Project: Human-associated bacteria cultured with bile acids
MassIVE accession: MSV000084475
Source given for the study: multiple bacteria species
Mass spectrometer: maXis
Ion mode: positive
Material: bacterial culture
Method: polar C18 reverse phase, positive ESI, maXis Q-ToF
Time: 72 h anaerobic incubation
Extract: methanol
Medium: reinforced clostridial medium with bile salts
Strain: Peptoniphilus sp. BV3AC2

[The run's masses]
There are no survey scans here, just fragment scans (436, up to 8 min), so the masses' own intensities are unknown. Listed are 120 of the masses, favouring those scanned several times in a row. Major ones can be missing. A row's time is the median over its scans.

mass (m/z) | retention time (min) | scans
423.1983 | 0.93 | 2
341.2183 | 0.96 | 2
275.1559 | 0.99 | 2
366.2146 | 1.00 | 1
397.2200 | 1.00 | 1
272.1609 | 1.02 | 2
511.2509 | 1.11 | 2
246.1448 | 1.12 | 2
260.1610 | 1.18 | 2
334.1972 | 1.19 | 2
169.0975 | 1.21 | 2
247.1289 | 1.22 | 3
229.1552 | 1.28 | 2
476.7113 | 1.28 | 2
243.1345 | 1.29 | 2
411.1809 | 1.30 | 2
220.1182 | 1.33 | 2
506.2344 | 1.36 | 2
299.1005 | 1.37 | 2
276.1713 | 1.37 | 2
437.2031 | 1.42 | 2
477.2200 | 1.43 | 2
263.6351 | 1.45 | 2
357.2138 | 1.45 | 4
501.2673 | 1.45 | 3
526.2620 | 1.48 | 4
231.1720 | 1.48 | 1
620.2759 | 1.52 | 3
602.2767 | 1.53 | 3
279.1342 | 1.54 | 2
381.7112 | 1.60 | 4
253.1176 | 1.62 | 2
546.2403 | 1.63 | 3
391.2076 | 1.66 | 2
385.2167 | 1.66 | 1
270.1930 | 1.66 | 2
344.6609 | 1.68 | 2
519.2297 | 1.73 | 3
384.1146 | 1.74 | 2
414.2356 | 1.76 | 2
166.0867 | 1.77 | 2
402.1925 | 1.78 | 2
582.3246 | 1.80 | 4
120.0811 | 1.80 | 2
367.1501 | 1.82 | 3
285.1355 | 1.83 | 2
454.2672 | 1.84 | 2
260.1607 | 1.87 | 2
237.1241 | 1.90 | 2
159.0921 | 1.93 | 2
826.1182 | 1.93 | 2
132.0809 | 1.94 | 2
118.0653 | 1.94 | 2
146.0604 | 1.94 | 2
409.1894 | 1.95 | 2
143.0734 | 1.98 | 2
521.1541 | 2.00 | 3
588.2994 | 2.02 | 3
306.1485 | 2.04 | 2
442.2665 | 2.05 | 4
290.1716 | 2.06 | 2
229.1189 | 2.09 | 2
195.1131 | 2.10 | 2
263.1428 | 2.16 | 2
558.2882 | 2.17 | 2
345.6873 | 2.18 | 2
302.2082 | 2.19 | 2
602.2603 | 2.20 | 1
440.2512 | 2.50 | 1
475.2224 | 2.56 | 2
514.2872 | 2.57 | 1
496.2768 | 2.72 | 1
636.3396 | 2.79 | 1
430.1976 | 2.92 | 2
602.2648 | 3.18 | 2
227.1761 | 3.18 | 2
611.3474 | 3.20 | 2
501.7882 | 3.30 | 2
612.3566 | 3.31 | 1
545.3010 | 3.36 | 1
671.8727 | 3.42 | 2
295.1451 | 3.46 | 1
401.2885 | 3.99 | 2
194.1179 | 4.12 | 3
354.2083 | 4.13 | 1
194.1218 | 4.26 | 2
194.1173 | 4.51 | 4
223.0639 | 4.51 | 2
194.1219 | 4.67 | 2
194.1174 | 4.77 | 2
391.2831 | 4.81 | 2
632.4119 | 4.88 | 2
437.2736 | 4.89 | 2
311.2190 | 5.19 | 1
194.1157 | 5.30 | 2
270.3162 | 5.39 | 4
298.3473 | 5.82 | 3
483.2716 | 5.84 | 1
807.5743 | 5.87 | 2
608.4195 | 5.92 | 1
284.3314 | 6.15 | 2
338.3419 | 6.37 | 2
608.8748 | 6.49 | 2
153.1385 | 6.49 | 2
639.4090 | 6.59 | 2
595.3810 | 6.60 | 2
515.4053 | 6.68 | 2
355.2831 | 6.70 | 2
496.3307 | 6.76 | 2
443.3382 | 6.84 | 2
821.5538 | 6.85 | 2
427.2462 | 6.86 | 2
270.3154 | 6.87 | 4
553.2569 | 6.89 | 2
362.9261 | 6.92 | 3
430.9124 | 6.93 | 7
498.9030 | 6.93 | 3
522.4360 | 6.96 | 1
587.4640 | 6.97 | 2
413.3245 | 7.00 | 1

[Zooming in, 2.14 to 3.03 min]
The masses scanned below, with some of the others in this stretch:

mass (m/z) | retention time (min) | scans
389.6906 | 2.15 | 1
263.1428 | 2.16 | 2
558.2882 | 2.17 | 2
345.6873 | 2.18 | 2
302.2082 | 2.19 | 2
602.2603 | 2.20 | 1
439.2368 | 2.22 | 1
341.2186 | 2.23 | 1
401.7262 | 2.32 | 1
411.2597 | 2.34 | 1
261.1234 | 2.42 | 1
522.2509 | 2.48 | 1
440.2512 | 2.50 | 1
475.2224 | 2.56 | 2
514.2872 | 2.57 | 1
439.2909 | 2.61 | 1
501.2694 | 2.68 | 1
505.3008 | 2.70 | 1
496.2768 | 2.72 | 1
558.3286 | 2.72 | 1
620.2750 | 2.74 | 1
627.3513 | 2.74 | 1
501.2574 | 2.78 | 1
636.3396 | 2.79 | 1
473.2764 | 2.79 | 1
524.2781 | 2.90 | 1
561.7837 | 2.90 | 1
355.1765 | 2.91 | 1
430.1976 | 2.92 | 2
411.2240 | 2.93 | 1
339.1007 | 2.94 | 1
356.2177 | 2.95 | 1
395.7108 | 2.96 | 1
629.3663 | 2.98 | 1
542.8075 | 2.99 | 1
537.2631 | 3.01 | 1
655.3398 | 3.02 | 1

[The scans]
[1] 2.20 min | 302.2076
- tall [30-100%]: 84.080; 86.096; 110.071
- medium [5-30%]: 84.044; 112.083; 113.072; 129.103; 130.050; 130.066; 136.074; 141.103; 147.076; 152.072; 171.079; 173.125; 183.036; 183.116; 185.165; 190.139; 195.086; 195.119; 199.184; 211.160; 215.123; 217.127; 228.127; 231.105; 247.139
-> Assigned ions: 110.071 C5H8N3+, 86.096 C5H12N+, 84.080 C5H10N+, 84.044 C4H6NO+. Best ion formula, uncertain: C14H28N3O4+. Estimated probability 0.58. Likely class: Carboxylic acids and derivatives.
Possible structures for C14H27N3O4 [M+H]+ (probability): CC(=O)NC(CC(C)C)C(=O)NC(CCCCN)C(=O)O: 0.08; Ile-Ile-Gly, CCC(C)C(N)C(=O)NC(C(=O)NCC(=O)O)C(C)CC: 0.04; something else: 0.88

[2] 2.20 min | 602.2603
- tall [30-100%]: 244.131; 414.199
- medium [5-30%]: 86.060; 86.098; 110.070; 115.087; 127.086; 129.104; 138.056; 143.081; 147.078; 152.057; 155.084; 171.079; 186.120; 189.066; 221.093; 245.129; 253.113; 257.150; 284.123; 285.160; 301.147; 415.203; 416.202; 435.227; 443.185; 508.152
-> By mass alone: 143.081 C6H11N2O2+, 115.087 C5H11N2O+, 86.060 C4H8NO+.

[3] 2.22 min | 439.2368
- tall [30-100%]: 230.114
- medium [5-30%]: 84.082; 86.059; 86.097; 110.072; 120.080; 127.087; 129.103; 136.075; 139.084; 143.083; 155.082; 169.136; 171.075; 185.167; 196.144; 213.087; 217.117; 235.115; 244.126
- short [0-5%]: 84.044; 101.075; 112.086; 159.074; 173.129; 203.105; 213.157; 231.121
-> By mass alone: 129.103 C6H13N2O+, 120.080 C8H10N+, 86.097 C5H12N+, 86.059 C4H8NO+, 84.082 C5H10N+.

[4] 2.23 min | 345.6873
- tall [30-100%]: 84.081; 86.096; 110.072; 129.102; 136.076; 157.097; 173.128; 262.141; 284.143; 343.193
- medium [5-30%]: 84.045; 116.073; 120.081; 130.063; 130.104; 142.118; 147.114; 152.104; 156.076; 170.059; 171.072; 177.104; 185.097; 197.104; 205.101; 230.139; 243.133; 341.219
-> By mass alone: 136.076 C8H10NO+, 120.081 C8H10N+, 86.096 C5H12N+, 84.081 C5H10N+, 84.045 C4H6NO+.

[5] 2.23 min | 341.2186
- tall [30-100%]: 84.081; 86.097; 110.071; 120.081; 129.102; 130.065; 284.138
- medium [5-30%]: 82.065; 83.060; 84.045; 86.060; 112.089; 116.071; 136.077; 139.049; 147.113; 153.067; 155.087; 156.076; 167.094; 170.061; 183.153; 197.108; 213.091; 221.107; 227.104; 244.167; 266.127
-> Likely formula C16H28N4O4 ([M+H]+, ion C16H29N4O4+). This scan alone may not settle the call. Estimated probability 0.72.

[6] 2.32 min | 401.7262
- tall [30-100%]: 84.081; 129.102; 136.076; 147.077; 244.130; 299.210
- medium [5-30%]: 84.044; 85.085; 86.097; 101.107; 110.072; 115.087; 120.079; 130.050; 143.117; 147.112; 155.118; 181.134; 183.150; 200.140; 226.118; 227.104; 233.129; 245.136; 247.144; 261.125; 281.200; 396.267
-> By mass alone: 136.076 C8H10NO+, 130.050 C5H8NO3+, 129.102 C6H13N2O+, 86.097 C5H12N+, 84.081 C5H10N+.

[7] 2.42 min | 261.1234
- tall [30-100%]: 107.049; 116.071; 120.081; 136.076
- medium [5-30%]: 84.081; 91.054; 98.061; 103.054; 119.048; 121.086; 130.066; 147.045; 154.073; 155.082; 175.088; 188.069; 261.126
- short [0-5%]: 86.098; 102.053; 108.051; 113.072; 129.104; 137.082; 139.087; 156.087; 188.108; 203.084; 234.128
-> Assigned product ions: 136.076 C8H10NO+, 120.081 C8H10N+, 116.071 C5H10NO2+, 107.049 C7H7O+. [M+H]+ of C14H16N2O3; probably cyclo(tyrosyl-prolyl), O=C1NC(Cc2ccc(O)cc2)C(=O)N2CCCC12 or a near isomer. Estimated probability 0.86. Likely class: Carboxylic acids and derivatives.

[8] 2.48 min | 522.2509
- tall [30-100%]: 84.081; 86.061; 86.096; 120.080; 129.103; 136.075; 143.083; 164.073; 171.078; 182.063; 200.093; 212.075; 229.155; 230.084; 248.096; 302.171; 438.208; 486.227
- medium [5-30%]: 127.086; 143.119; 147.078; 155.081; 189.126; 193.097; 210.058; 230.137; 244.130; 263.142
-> By mass alone: 129.103 C6H13N2O+, 120.080 C8H10N+, 86.096 C5H12N+, 86.061 C4H8NO+, 84.081 C5H10N+.

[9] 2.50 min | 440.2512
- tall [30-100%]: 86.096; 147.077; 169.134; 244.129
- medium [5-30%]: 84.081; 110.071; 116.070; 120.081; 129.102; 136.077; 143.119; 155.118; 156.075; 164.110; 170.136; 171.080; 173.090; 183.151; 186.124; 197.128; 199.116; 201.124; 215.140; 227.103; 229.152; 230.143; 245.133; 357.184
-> Likely formula C20H33N5O6 ([M+H]+, ion C20H34N5O6+). This scan alone may not settle the call. Estimated probability 0.79.
Possible structures for C20H33N5O6 [M+H]+ (probability): CC(C)CC(NC(=O)C1CCCN1C(=O)CN)C(=O)NCC(=O)N1CCCC1C(=O)O: 0.28; CCC(C)C(NC(=O)C1CCCN1C(=O)CN)C(=O)NCC(=O)N1CCCC1C(=O)O: 0.11; something else: 0.61

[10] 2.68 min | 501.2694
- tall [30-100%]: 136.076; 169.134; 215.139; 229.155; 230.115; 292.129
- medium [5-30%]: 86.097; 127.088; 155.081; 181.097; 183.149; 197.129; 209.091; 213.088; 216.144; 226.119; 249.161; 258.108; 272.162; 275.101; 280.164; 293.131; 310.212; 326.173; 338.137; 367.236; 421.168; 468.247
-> By mass alone: 169.134 C9H17N2O+, 86.097 C5H12N+.

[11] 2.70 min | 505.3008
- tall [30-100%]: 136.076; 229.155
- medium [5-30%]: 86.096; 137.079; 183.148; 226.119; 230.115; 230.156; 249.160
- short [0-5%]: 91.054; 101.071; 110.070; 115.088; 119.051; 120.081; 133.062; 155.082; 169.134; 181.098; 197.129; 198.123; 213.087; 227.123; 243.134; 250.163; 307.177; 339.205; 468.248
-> Fragment formulas: 249.160 C14H21N2O2+, 229.155 C11H21N2O3+, 136.076 C8H10NO+, 86.096 C5H12N+. [M+H]+ of C26H40N4O6; a weak lead is CCC(C)C(NC(=O)C1CCCN1C(=O)C(NC(=O)C(N)Cc1ccc(O)cc1)C(C)CC)C(=O)O or something close to it. Estimated probability 0.53.
Possible structures for C26H40N4O6 [M+H]+ (probability): CCC(C)C(NC(=O)C1CCCN1C(=O)C(NC(=O)C(N)Cc1ccc(O)cc1)C(C)CC)C(=O)O: 0.38; CCC(C)C(NC(=O)C1CCCN1C(=O)C(CC(C)C)NC(=O)C(N)Cc1ccc(O)cc1)C(=O)O (in silico): 0.03; CCC(C)C(NC(=O)C(N)Cc1ccc(O)cc1)C(=O)N1CCCC1C(=O)NC(CC(C)C)C(=O)O (in silico): 0.03; something else: 0.56

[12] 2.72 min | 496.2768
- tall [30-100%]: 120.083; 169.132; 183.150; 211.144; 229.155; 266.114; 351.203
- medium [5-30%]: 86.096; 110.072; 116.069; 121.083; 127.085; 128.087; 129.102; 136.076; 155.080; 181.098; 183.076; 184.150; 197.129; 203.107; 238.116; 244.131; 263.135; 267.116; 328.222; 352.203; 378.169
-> Peaks explained: 351.203 C17H27N4O4+, 266.114 C12H16N3O4+, 183.150 C10H19N2O+. Likely formula C23H37N5O7 ([M+H]+, ion C23H38N5O7+). Estimated probability 0.75.
Possible structures for C23H37N5O7 [M+H]+ (probability): CCC(C)C(NC(=O)C1CCCN1C(=O)CNC(=O)C1CCC(=O)N1)C(=O)NC(C(=O)O)C(C)C (in silico): 0.09; CC(C)CC(NC(=O)C1CCCN1C(=O)CNC(=O)C1CCC(=O)N1)C(=O)NC(C(=O)O)C(C)C (in silico): 0.03; something else: 0.88

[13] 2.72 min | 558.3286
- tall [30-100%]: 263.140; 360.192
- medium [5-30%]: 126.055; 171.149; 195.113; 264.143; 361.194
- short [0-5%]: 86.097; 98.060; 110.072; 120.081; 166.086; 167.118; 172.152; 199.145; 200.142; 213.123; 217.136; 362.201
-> Assigned ions: 360.192 C19H26N3O4+, 263.140 C14H19N2O3+, 171.149 C9H19N2O+. [M+H]+ of C29H43N5O6; probably CC(C)C(N)C(=O)NC(C(=O)N1CCCC1C(=O)N1CCCC1C(=O)NC(Cc1ccccc1)C(=O)O)C(C)C or a near isomer. Estimated probability 0.78. Likely class: Polypeptides.

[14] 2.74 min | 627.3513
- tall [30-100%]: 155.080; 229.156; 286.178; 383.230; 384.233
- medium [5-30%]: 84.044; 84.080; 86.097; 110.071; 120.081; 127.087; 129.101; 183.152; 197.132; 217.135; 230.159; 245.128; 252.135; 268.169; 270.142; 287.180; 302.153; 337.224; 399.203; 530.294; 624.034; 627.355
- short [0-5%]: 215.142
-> Fragment formulas: 337.224 C17H29N4O3+, 245.128 C14H17N2O2+, 229.156 C11H21N2O3+, 120.081 C8H10N+. [M+H]+ of C32H46N6O7; a weak lead is Isoleucine, L-prolyl-phenylalanyl-prolylglycyl-prolyl-, CCC(C)C(NC(=O)C1CCCN1C(=O)CNC(=O)C1CCCN1C(=O)C(Cc1ccccc1)NC(=O)C1CCCN1)C(=O)O or something close to it. Estimated probability 0.69. Likely class: Polypeptides.

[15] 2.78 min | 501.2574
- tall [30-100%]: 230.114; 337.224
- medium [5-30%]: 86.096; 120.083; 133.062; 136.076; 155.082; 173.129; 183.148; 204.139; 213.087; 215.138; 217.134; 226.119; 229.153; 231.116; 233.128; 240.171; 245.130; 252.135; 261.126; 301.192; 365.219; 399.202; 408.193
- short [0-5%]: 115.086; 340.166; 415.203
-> By mass alone: 136.076 C8H10NO+, 86.096 C5H12N+.

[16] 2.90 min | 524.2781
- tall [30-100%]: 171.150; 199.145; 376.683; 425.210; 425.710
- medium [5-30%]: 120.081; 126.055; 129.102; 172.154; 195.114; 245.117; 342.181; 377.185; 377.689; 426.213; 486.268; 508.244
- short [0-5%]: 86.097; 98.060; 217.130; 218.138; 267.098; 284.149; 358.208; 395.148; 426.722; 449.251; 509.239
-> By mass alone: 171.150 C9H19N2O+, 120.081 C8H10N+.

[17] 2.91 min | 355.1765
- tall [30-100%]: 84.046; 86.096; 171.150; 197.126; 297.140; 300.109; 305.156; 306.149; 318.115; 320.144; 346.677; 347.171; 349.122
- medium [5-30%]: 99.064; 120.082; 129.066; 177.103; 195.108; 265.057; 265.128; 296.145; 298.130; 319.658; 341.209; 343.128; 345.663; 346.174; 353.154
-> Best ion formula, uncertain: C19H23N4O3+. This scan alone may not settle the call. Much of the strong signal is not assigned to this ion.

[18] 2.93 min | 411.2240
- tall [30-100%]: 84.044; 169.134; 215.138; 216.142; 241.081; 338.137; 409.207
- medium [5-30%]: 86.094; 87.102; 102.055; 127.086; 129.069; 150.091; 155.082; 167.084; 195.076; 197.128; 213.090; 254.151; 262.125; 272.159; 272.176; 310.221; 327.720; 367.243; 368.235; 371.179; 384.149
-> Best ion formula, uncertain: C19H31N4O6+. This scan alone may not settle the call. Estimated probability 0.77.

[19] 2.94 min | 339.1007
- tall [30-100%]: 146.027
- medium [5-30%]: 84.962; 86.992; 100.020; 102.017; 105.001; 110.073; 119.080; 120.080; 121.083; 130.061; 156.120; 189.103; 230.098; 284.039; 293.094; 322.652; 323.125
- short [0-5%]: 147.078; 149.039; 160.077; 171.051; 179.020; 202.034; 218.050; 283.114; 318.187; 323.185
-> Assigned ions: 146.027 C5H8NO2S+, 120.080 C8H10N+, 105.001 C3H5O2S+. Likely formula C15H18N2O5S ([M+H]+, ion C15H19N2O5S+). Estimated probability 0.80.

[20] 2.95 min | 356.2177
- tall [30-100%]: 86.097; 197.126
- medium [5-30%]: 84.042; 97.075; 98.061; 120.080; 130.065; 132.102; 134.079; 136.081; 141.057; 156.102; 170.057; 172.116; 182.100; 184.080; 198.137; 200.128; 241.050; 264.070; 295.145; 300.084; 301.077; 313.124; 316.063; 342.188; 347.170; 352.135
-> Assigned product ions: 132.102 C6H14NO2+, 130.065 C9H8N+, 86.097 C5H12N+. Best ion formula, uncertain: C17H30N3O5+.

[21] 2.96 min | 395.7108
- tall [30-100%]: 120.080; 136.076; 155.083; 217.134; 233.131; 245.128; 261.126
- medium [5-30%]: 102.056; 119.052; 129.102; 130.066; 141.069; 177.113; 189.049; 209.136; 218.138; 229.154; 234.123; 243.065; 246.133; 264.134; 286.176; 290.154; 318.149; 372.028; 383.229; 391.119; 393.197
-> By mass alone: 141.069 C11H9+, 136.076 C8H10NO+.

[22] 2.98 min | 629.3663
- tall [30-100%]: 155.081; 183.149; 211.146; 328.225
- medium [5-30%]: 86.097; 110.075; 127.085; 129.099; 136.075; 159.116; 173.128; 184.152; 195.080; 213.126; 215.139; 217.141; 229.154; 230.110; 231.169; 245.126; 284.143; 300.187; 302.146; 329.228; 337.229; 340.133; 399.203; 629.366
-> Assigned ions: 183.149 C10H19N2O+, 155.081 C7H11N2O2+, 136.075 C8H10NO+. Best ion formula, uncertain: C32H49N6O7+. Estimated probability 0.80.
Possible structures for C32H48N6O7 [M+H]+ (probability): CCC(C)C(NC(=O)C1CCCN1C(=O)C(Cc1ccccc1)NC(=O)C1CCCN1C(=O)CN)C(=O)NC(C(=O)O)C(C)C: 0.19; CCC(C)C(NC(=O)C(NC(=O)C1CCCN1C(=O)C(Cc1ccccc1)NC(=O)C1CCCN1C(=O)CN)C(C)C)C(=O)O: 0.04; something else: 0.77

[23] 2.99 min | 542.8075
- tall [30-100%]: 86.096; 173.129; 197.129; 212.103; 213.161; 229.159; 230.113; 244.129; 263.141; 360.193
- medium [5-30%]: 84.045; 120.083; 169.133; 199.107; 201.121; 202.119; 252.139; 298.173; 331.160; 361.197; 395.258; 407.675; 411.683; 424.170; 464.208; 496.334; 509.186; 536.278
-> By mass alone: 86.096 C5H12N+, 84.045 C4H6NO+.

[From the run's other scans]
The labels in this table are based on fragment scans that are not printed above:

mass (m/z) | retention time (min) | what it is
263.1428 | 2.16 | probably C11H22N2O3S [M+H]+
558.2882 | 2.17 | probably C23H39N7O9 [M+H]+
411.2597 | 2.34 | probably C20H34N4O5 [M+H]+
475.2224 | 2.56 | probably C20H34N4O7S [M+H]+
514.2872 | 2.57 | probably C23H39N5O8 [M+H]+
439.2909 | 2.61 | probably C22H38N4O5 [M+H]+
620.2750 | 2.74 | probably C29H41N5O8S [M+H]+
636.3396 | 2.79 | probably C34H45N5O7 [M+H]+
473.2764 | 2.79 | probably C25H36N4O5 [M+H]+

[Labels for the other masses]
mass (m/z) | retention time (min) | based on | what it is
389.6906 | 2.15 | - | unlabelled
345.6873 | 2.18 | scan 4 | unlabelled
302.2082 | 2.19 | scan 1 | tentatively C14H28N3O4+
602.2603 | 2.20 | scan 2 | unlabelled
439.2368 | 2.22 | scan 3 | unlabelled
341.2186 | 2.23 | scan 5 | probably C16H28N4O4 [M+H]+
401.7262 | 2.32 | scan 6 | unlabelled
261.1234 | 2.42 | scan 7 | likely cyclo(tyrosyl-prolyl) or an isomer, C14H16N2O3 [M+H]+
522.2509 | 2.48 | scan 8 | unlabelled
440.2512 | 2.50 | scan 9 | probably C20H33N5O6 [M+H]+
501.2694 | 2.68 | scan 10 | unlabelled
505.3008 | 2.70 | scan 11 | tentatively CCC(C)C(NC(=O)C1CCCN1C(=O)C(NC(=O)C(N)Cc1ccc(O)cc1)C(C)CC)C(=O)O or an isomer, C26H40N4O6 [M+H]+
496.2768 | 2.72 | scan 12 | probably C23H37N5O7 [M+H]+
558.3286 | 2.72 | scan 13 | likely CC(C)C(N)C(=O)NC(C(=O)N1CCCC1C(=O)N1CCCC1C(=O)NC(Cc1ccccc1)C(=O)O)C(C)C or an isomer, C29H43N5O6 [M+H]+
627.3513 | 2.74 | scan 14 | tentatively Isoleucine, L-prolyl-phenylalanyl-prolylglycyl-prolyl- or an isomer, C32H46N6O7 [M+H]+
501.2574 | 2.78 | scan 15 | unlabelled
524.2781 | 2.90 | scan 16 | unlabelled
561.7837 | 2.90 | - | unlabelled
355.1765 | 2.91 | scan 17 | tentatively C19H23N4O3+ (the spectrum may be mixed)
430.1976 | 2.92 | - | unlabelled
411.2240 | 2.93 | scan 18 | tentatively C19H31N4O6+
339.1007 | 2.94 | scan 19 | probably C15H18N2O5S [M+H]+
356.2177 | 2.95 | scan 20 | tentatively C17H30N3O5+
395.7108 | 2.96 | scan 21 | unlabelled
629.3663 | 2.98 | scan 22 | tentatively C32H49N6O7+
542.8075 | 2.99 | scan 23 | unlabelled
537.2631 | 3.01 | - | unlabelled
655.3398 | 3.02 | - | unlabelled